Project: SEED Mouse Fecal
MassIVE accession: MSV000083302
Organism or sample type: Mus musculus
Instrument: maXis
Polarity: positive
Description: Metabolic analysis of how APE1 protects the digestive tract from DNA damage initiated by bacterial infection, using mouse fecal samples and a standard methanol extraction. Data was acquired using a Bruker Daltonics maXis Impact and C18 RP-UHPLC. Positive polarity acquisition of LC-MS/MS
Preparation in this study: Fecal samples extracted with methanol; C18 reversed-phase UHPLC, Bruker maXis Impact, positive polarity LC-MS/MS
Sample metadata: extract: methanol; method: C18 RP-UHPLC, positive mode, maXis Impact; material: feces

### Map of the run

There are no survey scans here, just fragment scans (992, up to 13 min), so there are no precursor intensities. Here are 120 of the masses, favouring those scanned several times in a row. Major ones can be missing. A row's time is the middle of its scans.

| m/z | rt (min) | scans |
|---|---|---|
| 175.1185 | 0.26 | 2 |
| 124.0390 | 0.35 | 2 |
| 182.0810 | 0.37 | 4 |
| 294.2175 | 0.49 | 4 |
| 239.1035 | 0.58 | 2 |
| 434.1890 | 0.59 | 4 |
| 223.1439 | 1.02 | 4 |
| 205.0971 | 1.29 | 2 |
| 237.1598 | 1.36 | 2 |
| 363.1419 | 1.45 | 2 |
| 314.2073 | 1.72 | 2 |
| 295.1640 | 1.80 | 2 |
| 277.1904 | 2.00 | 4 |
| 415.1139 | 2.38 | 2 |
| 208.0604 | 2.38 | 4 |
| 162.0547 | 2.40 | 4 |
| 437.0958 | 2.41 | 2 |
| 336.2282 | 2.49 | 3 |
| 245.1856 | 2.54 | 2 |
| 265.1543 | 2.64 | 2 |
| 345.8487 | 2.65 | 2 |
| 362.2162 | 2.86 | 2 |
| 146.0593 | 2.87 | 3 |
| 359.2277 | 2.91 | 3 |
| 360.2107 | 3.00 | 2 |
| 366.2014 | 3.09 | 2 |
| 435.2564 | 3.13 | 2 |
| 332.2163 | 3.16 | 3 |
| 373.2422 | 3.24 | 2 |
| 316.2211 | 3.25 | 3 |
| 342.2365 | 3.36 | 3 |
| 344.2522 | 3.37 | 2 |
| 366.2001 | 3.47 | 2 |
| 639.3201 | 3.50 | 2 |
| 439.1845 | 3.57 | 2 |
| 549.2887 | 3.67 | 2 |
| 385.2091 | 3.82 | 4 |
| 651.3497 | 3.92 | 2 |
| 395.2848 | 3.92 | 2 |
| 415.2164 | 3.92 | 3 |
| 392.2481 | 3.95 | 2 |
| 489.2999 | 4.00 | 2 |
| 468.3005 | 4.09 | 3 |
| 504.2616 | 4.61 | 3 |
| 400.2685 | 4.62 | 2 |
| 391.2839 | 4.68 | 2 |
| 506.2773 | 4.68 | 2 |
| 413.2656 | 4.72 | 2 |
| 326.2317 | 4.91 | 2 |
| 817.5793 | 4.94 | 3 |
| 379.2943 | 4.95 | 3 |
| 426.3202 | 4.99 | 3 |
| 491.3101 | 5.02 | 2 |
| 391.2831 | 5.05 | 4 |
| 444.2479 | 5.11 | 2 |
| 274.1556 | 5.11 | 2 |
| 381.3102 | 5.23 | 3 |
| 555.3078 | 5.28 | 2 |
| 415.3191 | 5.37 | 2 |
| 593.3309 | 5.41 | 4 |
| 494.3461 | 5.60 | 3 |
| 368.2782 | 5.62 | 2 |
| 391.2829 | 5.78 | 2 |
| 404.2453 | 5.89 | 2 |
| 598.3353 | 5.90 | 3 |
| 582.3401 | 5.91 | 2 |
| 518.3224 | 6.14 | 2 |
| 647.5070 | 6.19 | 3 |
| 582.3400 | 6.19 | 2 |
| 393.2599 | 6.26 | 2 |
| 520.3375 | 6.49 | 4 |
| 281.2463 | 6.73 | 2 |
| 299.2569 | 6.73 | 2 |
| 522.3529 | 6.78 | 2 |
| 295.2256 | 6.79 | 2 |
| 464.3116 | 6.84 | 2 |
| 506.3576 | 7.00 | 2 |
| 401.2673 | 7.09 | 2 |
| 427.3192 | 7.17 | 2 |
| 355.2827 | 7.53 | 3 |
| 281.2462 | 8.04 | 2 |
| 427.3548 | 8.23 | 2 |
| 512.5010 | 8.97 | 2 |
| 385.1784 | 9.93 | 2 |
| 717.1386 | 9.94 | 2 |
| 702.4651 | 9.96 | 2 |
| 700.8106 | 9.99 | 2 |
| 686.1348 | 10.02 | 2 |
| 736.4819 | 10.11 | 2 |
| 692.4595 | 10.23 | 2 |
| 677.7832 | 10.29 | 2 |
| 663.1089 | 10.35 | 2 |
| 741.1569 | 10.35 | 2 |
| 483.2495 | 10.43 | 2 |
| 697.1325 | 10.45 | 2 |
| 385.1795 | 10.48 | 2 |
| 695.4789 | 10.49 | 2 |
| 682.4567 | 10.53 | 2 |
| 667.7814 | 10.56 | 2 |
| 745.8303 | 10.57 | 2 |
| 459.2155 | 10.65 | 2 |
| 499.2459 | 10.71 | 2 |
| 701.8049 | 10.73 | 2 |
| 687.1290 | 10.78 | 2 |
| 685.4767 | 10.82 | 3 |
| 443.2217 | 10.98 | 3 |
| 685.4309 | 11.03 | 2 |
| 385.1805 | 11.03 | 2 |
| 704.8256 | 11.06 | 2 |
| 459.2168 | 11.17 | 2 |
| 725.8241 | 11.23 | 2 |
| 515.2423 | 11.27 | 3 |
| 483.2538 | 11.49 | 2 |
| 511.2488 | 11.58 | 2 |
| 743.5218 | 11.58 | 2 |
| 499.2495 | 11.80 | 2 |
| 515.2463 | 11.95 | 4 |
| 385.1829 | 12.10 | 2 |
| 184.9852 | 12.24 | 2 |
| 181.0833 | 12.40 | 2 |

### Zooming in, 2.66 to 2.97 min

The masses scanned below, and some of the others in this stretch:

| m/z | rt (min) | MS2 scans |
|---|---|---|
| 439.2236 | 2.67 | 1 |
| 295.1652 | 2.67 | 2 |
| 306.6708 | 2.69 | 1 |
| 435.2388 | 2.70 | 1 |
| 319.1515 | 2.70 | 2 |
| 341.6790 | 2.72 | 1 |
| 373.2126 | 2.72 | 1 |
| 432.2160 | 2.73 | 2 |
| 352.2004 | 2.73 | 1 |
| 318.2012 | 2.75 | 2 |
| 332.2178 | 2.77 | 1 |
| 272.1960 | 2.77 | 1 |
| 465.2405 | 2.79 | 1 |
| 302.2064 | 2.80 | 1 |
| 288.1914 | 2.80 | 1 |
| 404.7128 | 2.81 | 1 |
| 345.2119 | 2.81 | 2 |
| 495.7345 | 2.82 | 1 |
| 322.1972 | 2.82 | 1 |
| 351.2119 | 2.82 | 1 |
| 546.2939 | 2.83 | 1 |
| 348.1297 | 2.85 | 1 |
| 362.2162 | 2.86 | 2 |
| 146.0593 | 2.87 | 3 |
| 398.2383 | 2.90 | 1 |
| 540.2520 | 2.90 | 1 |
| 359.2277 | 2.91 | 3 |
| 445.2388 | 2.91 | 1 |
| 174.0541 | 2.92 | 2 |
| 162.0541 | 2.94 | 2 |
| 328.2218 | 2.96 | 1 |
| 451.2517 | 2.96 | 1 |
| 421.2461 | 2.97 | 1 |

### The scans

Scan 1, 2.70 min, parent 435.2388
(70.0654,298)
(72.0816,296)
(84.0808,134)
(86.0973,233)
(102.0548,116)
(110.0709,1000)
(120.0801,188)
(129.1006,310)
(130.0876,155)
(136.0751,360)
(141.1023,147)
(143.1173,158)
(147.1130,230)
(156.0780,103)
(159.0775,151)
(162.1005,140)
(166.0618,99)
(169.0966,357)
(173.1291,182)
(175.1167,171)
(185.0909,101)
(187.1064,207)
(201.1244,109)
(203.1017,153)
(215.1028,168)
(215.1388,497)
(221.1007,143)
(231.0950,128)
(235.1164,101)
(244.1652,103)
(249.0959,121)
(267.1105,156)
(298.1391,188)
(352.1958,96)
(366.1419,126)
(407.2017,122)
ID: Fragments with one fitting formula: 143.1173 C7H15N2O+, 136.0751 C8H10NO+, 120.0801 C8H10N+, 102.0548 C4H8NO2+, 84.0808 C5H10N+, 70.0654 C4H8N+. No confident formula. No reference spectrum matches.

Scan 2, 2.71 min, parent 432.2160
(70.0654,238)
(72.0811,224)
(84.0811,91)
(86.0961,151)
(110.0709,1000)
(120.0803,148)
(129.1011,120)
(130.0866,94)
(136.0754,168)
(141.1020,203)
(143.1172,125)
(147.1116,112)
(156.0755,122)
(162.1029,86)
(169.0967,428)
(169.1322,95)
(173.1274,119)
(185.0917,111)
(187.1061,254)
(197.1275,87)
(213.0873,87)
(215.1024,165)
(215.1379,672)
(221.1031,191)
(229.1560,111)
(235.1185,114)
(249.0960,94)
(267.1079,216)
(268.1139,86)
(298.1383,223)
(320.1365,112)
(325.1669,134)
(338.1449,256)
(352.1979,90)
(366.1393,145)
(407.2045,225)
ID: Fragments with one fitting formula: 156.0755 C6H10N3O2+, 147.1116 C6H15N2O2+, 143.1172 C7H15N2O+, 141.1020 C7H13N2O+, 136.0754 C8H10NO+, 120.0803 C8H10N+, 86.0961 C5H12N+, 84.0811 C5H10N+, 72.0811 C4H10N+, 70.0654 C4H8N+. No confident formula. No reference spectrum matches.

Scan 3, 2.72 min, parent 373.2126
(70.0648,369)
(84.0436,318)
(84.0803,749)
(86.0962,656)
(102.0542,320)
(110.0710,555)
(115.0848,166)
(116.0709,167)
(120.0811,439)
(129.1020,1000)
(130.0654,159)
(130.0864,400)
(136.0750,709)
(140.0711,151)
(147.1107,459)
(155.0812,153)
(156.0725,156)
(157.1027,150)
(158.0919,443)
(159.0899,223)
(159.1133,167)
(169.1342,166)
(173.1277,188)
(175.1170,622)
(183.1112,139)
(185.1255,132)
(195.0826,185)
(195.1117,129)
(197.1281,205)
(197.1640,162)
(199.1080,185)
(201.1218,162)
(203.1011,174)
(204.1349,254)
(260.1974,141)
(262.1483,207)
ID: Fragments with one fitting formula: 173.1277 C8H17N2O2+, 136.0750 C8H10NO+, 129.1020 C6H13N2O+, 102.0542 C4H8NO2+, 86.0962 C5H12N+, 84.0803 C5H10N+, 84.0436 C4H6NO+, 70.0648 C4H8N+. No confident formula. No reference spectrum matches.

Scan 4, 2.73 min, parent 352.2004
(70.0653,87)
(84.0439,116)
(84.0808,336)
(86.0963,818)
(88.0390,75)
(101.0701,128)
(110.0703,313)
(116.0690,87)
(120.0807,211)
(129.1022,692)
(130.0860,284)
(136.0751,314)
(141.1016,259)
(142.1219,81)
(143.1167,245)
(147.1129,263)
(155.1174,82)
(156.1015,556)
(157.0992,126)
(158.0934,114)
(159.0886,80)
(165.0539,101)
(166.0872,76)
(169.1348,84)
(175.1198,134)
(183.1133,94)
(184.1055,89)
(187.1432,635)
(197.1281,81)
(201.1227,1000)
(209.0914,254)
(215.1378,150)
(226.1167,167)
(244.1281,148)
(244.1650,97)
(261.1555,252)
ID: Fragments with one fitting formula: 156.1015 C8H14NO2+, 155.1174 C8H15N2O+, 142.1219 C8H16NO+, 141.1016 C7H13N2O+, 136.0751 C8H10NO+, 130.0860 C6H12NO2+, 129.1022 C6H13N2O+, 120.0807 C8H10N+, 110.0703 C5H8N3+, 101.0701 C4H9N2O+, 88.0390 C3H6NO2+, 86.0963 C5H12N+, 84.0808 C5H10N+, 84.0439 C4H6NO+, 70.0653 C4H8N+. No confident formula. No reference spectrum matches.

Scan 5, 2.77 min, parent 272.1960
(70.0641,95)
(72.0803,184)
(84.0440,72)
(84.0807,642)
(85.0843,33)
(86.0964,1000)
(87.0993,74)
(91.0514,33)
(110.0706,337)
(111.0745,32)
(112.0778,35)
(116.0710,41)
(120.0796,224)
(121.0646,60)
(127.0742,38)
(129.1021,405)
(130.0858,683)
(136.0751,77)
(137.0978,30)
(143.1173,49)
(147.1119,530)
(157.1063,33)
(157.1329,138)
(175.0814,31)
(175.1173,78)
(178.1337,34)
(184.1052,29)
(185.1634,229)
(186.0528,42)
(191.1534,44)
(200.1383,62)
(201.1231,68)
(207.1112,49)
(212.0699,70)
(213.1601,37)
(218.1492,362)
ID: Best ion formula, uncertain: C13H26N3O3+. The call may need more than this one scan. Estimated probability 0.55.
Peak assignments:
70.0641 = C4H8N+
72.0803 = C4H10N+
84.0440 = C4H6NO+ (C9H20N2O2 lost)
84.0807 = C5H10N+ (C8H16N2O3 lost)
86.0964 = C5H12N+ (C8H14N2O3 lost)
110.0706 = C5H8N3+ (C8H18O3 lost)
116.0710 = C5H10NO2+ (C8H16N2O lost)
120.0796 = C8H10N+
121.0646 = C8H9O+
129.1021 = C6H13N2O+ (C7H13NO2 lost)
130.0858 = C6H12NO2+ (C7H14N2O lost)
136.0751 = C8H10NO+
143.1173 = C7H15N2O+ (C6H11NO2 lost)
147.1119 = C6H15N2O2+ (C7H11NO lost)
157.1329 = C8H17N2O+ (C5H9NO2 lost)
185.1634 = C10H21N2O+ (C3H5NO2 lost)
191.1534 = C12H19N2+
200.1383 = C9H18N3O2+ (C4H8O lost)
201.1231 = C9H17N2O3+ (C4H9N lost)
218.1492 = C9H20N3O3+ (C4H6 lost)

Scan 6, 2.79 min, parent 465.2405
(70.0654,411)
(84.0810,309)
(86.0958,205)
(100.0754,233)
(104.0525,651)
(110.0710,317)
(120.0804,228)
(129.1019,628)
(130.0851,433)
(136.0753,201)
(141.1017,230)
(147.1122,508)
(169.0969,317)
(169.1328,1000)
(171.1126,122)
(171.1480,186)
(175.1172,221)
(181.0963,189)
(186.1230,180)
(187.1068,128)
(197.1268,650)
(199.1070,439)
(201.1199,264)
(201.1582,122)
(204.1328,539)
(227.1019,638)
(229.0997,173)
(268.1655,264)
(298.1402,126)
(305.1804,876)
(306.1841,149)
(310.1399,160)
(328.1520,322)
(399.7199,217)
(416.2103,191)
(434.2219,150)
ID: Fragments with one fitting formula: 169.1328 C9H17N2O+, 147.1122 C6H15N2O2+, 141.1017 C7H13N2O+, 136.0753 C8H10NO+, 129.1019 C6H13N2O+, 120.0804 C8H10N+, 100.0754 C5H10NO+, 86.0958 C5H12N+, 84.0810 C5H10N+, 70.0654 C4H8N+. No confident formula. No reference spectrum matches.

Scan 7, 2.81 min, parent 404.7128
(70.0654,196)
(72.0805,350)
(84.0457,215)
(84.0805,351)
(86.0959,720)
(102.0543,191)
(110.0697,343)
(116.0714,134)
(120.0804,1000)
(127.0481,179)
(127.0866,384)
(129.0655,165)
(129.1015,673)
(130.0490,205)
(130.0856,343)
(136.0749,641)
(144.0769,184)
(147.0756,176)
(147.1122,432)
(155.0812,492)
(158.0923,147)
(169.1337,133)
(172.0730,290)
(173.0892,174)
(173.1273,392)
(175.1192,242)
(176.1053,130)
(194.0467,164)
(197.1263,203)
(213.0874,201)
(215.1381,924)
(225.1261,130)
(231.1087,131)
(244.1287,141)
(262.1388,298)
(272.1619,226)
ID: Fragments with one fitting formula: 147.1122 C6H15N2O2+, 147.0756 C5H11N2O3+, 136.0749 C8H10NO+, 130.0856 C6H12NO2+, 130.0490 C5H8NO3+, 129.1015 C6H13N2O+, 129.0655 C5H9N2O2+, 127.0866 C6H11N2O+, 120.0804 C8H10N+, 102.0543 C4H8NO2+, 86.0959 C5H12N+, 84.0805 C5H10N+, 72.0805 C4H10N+, 70.0654 C4H8N+. No confident formula. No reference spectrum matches.

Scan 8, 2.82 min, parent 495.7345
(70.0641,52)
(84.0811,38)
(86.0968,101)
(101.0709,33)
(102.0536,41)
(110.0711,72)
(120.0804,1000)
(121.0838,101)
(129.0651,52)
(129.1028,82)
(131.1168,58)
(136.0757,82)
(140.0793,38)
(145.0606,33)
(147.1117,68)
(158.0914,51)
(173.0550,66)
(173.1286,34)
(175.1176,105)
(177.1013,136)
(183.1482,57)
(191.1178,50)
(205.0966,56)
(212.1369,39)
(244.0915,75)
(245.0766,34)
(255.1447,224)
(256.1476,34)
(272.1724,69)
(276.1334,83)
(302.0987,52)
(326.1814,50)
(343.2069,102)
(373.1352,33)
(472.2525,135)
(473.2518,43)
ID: Fragments with one fitting formula: 173.0550 C6H9N2O4+, 158.0914 C6H12N3O2+, 147.1117 C6H15N2O2+, 136.0757 C8H10NO+, 129.0651 C5H9N2O2+, 120.0804 C8H10N+, 70.0641 C4H8N+. No confident formula. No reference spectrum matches.

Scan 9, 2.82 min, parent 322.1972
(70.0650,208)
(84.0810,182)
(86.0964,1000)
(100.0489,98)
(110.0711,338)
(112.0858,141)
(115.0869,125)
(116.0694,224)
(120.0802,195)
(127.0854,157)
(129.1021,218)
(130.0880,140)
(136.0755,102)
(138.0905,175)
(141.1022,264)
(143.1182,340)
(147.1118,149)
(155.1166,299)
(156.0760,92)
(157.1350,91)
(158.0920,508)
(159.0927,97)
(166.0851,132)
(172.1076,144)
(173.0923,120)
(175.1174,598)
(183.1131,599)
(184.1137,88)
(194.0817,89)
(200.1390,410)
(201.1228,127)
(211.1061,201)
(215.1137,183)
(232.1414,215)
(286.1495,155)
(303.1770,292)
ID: Fragments with one fitting formula: 147.1118 C6H15N2O2+, 141.1022 C7H13N2O+, 138.0905 C8H12NO+, 129.1021 C6H13N2O+, 120.0802 C8H10N+, 116.0694 C5H10NO2+, 112.0858 C5H10N3+, 86.0964 C5H12N+, 84.0810 C5H10N+, 70.0650 C4H8N+. No confident formula. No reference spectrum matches.

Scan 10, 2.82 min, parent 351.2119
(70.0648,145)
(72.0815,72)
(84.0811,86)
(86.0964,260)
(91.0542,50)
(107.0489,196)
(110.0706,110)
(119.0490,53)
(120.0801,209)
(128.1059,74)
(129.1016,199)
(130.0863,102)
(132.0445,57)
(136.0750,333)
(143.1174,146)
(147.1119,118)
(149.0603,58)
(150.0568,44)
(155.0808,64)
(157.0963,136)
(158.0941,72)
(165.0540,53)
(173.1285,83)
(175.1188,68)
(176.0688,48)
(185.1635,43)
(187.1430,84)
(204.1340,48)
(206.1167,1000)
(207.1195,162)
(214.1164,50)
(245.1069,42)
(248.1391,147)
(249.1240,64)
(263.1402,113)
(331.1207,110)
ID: Fragments with one fitting formula: 157.0963 C7H13N2O2+, 147.1119 C6H15N2O2+, 143.1174 C7H15N2O+, 136.0750 C8H10NO+, 130.0863 C6H12NO2+, 129.1016 C6H13N2O+, 120.0801 C8H10N+, 110.0706 C5H8N3+, 107.0489 C7H7O+, 91.0542 C7H7+, 86.0964 C5H12N+, 84.0811 C5H10N+, 70.0648 C4H8N+. No confident formula. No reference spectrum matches.

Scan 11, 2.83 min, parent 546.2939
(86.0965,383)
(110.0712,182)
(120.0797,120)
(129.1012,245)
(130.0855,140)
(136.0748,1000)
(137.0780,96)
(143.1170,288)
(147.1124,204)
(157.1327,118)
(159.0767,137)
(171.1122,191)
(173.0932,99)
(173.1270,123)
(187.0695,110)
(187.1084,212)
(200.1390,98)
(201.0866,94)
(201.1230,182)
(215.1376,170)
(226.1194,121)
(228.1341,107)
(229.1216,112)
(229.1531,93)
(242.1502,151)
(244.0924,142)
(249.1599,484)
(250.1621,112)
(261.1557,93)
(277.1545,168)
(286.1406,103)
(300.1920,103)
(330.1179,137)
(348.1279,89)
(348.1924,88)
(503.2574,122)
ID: Fragments with one fitting formula: 171.1122 C8H15N2O2+, 157.1327 C8H17N2O+, 130.0855 C6H12NO2+, 120.0797 C8H10N+, 86.0965 C5H12N+. No confident formula. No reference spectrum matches.

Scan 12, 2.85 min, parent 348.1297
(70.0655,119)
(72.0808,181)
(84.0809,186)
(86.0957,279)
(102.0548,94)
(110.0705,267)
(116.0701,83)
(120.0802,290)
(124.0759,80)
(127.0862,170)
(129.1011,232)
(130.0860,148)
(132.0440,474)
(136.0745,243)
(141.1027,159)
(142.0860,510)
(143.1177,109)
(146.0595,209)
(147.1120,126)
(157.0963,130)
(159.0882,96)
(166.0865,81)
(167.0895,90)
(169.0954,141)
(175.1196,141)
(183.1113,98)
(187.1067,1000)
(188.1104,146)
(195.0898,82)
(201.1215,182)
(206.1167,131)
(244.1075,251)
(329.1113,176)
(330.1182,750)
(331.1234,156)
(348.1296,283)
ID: Losses from the precursor: H2O to 330.1182. Fragments with one fitting formula: 157.0963 C7H13N2O2+, 147.1120 C6H15N2O2+, 143.1177 C7H15N2O+, 142.0860 C7H12NO2+, 130.0860 C6H12NO2+, 127.0862 C6H11N2O+, 120.0802 C8H10N+, 116.0701 C5H10NO2+, 110.0705 C5H8N3+, 102.0548 C4H8NO2+, 86.0957 C5H12N+, 84.0809 C5H10N+, 72.0808 C4H10N+, 70.0655 C4H8N+. Candidate ion formulas, none certain: C15H18N5O5+, score 0.29. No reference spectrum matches.

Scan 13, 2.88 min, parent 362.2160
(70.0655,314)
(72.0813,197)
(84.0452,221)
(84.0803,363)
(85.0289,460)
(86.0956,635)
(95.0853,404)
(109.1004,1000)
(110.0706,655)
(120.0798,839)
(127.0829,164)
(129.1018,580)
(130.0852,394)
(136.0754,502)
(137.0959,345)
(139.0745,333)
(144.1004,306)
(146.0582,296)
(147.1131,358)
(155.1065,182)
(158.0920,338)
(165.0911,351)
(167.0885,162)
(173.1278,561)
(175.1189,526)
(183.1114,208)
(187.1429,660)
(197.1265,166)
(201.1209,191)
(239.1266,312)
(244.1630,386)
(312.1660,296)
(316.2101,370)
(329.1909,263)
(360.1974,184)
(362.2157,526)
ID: Likely the lipid CAR 10:1;O3 (C17H31NO7, [M+H]+). A better scan would help confirm this. Estimated probability 0.75.
Peak assignments:
70.0655 = C4H8N+
72.0813 = C4H10N+
84.0803 = C5H10N+
85.0289 = C4H5O2+
86.0956 = C5H12N+
95.0853 = C7H11+
109.1004 = C8H13+
120.0798 = C8H10N+
130.0852 = C6H12NO2+
136.0754 = C8H10NO+
137.0959 = C9H13O+
139.0745 = C8H11O2+
144.1004 = C7H14NO2+
155.1065 = C9H15O2+
316.2101 = C16H30NO5+ (CH2O2 lost)
362.2157 = precursor

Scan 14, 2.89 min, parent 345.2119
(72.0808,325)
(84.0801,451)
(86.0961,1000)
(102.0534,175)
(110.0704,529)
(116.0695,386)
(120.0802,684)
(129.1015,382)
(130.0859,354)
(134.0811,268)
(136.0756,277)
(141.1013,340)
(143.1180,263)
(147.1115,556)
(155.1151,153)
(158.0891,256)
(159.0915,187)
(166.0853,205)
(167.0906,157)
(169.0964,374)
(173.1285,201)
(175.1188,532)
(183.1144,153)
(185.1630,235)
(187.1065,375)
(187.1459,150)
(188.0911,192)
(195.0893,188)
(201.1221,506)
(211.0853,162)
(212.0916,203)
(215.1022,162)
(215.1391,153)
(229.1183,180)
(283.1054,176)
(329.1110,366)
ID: Ion C15H29N4O5+, likely [M+H]+ of C15H28N4O5; structure open. A better scan would help confirm this. Estimated probability 0.93.
Structure candidates for C15H28N4O5 [M+H]+, most likely first:
Asn-Val-Leu, CC(C)CC(NC(=O)C(NC(=O)C(N)CC(N)=O)C(C)C)C(=O)O (0.17)
Asn-Val-Ile, CCC(C)C(NC(=O)C(NC(=O)C(N)CC(N)=O)C(C)C)C(=O)O (0.05)
other (0.78)
Peak assignments:
72.0808 = C4H10N+
84.0801 = C5H10N+
86.0961 = C5H12N+
110.0704 = C5H8N3+
116.0695 = C5H10NO2+
120.0802 = C8H10N+
129.1015 = C6H13N2O+
130.0859 = C6H12NO2+
134.0811 = C5H12NO3+
136.0756 = C8H10NO+
141.1013 = C7H13N2O+
143.1180 = C7H15N2O+
147.1115 = C6H15N2O2+ (C9H14N2O3 lost)
159.0915 = C10H11N2+
166.0853 = C9H12NO2+ (C6H17N3O3 lost)
167.0906 = C6H15O5+ (C9H14N4 lost)
169.0964 = C8H13N2O2+ (C7H16N2O3 lost)
173.1285 = C8H17N2O2+ (C7H12N2O3 lost)
175.1188 = C6H15N4O2+ (C9H14O3 lost)
185.1630 = C10H21N2O+ (C5H8N2O4 lost)
187.1065 = C8H15N2O3+ (C7H14N2O2 lost)
188.0911 = C8H14NO4+ (C7H15N3O lost)
201.1221 = C9H17N2O3+ (C6H12N2O2 lost)
212.0916 = C10H14NO4+ (C5H15N3O lost)
215.1022 = C9H15N2O4+ (C6H14N2O lost)

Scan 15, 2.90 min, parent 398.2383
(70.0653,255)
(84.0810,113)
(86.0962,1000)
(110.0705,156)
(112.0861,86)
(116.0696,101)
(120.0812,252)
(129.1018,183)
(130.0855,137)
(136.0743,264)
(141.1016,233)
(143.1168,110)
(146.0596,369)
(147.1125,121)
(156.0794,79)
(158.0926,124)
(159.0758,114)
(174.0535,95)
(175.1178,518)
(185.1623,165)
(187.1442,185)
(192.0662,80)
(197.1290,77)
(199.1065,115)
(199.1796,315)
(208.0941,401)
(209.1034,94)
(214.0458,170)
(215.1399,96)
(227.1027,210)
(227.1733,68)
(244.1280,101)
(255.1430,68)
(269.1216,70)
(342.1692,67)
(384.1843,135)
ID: Fragments with one fitting formula: 159.0758 C6H11N2O3+, 156.0794 C11H10N+, 141.1016 C7H13N2O+, 130.0855 C6H12NO2+, 129.1018 C6H13N2O+, 116.0696 C5H10NO2+, 112.0861 C5H10N3+, 110.0705 C5H8N3+, 86.0962 C5H12N+, 84.0810 C5H10N+, 70.0653 C4H8N+. No confident formula. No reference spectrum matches.

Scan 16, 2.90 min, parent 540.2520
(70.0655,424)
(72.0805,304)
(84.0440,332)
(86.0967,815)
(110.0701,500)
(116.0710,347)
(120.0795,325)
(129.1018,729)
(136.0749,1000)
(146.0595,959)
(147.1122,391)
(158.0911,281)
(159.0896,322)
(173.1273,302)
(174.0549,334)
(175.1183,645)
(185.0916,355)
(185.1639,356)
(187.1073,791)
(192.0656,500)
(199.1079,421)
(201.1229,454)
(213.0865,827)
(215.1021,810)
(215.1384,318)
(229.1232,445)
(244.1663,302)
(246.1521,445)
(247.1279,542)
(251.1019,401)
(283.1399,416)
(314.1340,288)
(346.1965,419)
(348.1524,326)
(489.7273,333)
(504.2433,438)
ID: Fragments with one fitting formula: 158.0911 C6H12N3O2+, 147.1122 C6H15N2O2+, 136.0749 C8H10NO+, 129.1018 C6H13N2O+, 120.0795 C8H10N+, 110.0701 C5H8N3+, 86.0967 C5H12N+, 84.0440 C4H6NO+, 72.0805 C4H10N+, 70.0655 C4H8N+. No confident formula. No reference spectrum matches.

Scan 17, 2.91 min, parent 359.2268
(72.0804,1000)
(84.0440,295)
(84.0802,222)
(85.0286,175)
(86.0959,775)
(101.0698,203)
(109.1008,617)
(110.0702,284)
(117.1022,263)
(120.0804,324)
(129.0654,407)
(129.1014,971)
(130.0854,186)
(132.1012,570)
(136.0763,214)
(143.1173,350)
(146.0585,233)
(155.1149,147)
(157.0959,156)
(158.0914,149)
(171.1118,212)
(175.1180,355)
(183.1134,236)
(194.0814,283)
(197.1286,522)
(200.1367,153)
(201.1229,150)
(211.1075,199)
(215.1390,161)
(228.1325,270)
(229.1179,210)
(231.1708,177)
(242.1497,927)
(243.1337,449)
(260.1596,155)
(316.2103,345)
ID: Ion C16H31N4O5+, likely [M+H]+ of C16H30N4O5; structure open. A better scan would help confirm this. Estimated probability 0.89.
Peak assignments:
72.0804 = C4H10N+
84.0440 = C4H6NO+
84.0802 = C5H10N+
85.0286 = C4H5O2+
86.0959 = C5H12N+
101.0698 = C4H9N2O+
109.1008 = C8H13+
110.0702 = C5H8N3+
117.1022 = C5H13N2O+
120.0804 = C8H10N+
129.0654 = C5H9N2O2+
129.1014 = C6H13N2O+
130.0854 = C6H12NO2+
132.1012 = C6H14NO2+
143.1173 = C7H15N2O+
146.0585 = C9H8NO+
157.0959 = C7H13N2O2+
158.0914 = C6H12N3O2+
171.1118 = C8H15N2O2+ (C8H16N2O3 lost)
175.1180 = C6H15N4O2+ (C10H16O3 lost)
201.1229 = C9H17N2O3+ (C7H14N2O2 lost)
211.1075 = C10H15N2O3+ (C6H16N2O2 lost)
228.1325 = C10H18N3O3+ (C6H13NO2 lost)
229.1179 = C10H17N2O4+ (C6H14N2O lost)
231.1708 = C14H21N3+•
243.1337 = C11H19N2O4+ (C5H12N2O lost)
260.1596 = C11H22N3O4+ (C5H9NO lost)

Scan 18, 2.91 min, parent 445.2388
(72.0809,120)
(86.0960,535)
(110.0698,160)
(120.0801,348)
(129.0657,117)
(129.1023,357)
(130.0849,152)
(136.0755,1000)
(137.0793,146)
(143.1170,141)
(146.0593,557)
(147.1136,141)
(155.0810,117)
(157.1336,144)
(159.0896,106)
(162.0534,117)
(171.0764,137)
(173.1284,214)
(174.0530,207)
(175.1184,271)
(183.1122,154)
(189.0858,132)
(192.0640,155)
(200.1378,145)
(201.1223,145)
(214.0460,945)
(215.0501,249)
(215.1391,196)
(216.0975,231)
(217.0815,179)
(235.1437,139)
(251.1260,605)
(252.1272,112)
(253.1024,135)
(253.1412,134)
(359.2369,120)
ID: Losses from the precursor: C3H2O3 to 359.2369. Fragments with one fitting formula: 155.0810 C7H11N2O2+, 143.1170 C7H15N2O+, 136.0755 C8H10NO+, 129.1023 C6H13N2O+, 120.0801 C8H10N+, 86.0960 C5H12N+, 72.0809 C4H10N+. No confident formula. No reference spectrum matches.

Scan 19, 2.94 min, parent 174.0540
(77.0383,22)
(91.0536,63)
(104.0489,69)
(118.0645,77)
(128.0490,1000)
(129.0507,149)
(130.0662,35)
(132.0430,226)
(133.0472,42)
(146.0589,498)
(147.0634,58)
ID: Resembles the [M+H]+ spectrum of (2-oxo-2,3-dihydro-1H-indol-3-yl)acetic acid (O=C(O)CC1C(=O)Nc2ccccc21, m/z 192.0655); the precursor differs by -H2O. Ion formula C10H8NO2+. Reads as water lost: an anhydro form, or an in-source dehydration ion of the same compound. Treat the relationship as a lead only.
Peak assignments:
77.0383 = C6H5+ (C4H3NO2 lost)
91.0536 = C7H7+ (C3HNO2 lost)
104.0489 = C7H6N+ (C3H2O2 lost)
118.0645 = C8H8N+ (C2O2 lost)
128.0490 = C9H6N+ (CH2O2 lost)
132.0430 = C8H6NO+ (C2H2O lost)
146.0589 = C9H8NO+ (CO lost)

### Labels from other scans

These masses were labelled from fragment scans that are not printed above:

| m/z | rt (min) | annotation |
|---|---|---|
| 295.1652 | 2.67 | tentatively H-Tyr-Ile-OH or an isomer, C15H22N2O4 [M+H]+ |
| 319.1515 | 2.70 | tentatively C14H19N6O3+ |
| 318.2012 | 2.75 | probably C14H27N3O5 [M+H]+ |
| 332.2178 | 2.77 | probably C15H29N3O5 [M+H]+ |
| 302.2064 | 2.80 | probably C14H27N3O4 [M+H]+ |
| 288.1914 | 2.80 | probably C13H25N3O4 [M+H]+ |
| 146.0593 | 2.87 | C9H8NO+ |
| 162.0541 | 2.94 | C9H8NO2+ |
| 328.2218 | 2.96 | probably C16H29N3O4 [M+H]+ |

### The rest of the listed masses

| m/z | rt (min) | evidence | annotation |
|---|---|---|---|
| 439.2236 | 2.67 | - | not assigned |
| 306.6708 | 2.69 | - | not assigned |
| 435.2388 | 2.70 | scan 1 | not assigned |
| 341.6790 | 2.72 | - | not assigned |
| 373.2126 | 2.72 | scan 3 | not assigned |
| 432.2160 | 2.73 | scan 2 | not assigned |
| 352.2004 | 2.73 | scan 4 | not assigned |
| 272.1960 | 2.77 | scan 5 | tentatively C13H26N3O3+ |
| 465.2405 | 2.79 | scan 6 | not assigned |
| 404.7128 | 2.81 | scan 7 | not assigned |
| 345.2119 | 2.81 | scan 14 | probably C15H28N4O5 [M+H]+ |
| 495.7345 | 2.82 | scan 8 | not assigned |
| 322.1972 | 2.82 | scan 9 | not assigned |
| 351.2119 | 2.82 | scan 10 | not assigned |
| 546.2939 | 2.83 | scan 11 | not assigned |
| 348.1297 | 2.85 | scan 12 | not assigned |
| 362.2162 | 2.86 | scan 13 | likely CAR 10:1;O3, C17H31NO7 [M+H]+ |
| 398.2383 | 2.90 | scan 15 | not assigned |
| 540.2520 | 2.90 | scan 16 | not assigned |
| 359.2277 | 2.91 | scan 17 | probably C16H30N4O5 [M+H]+ |
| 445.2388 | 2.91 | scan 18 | not assigned |
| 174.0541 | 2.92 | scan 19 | C10H8NO2+ |
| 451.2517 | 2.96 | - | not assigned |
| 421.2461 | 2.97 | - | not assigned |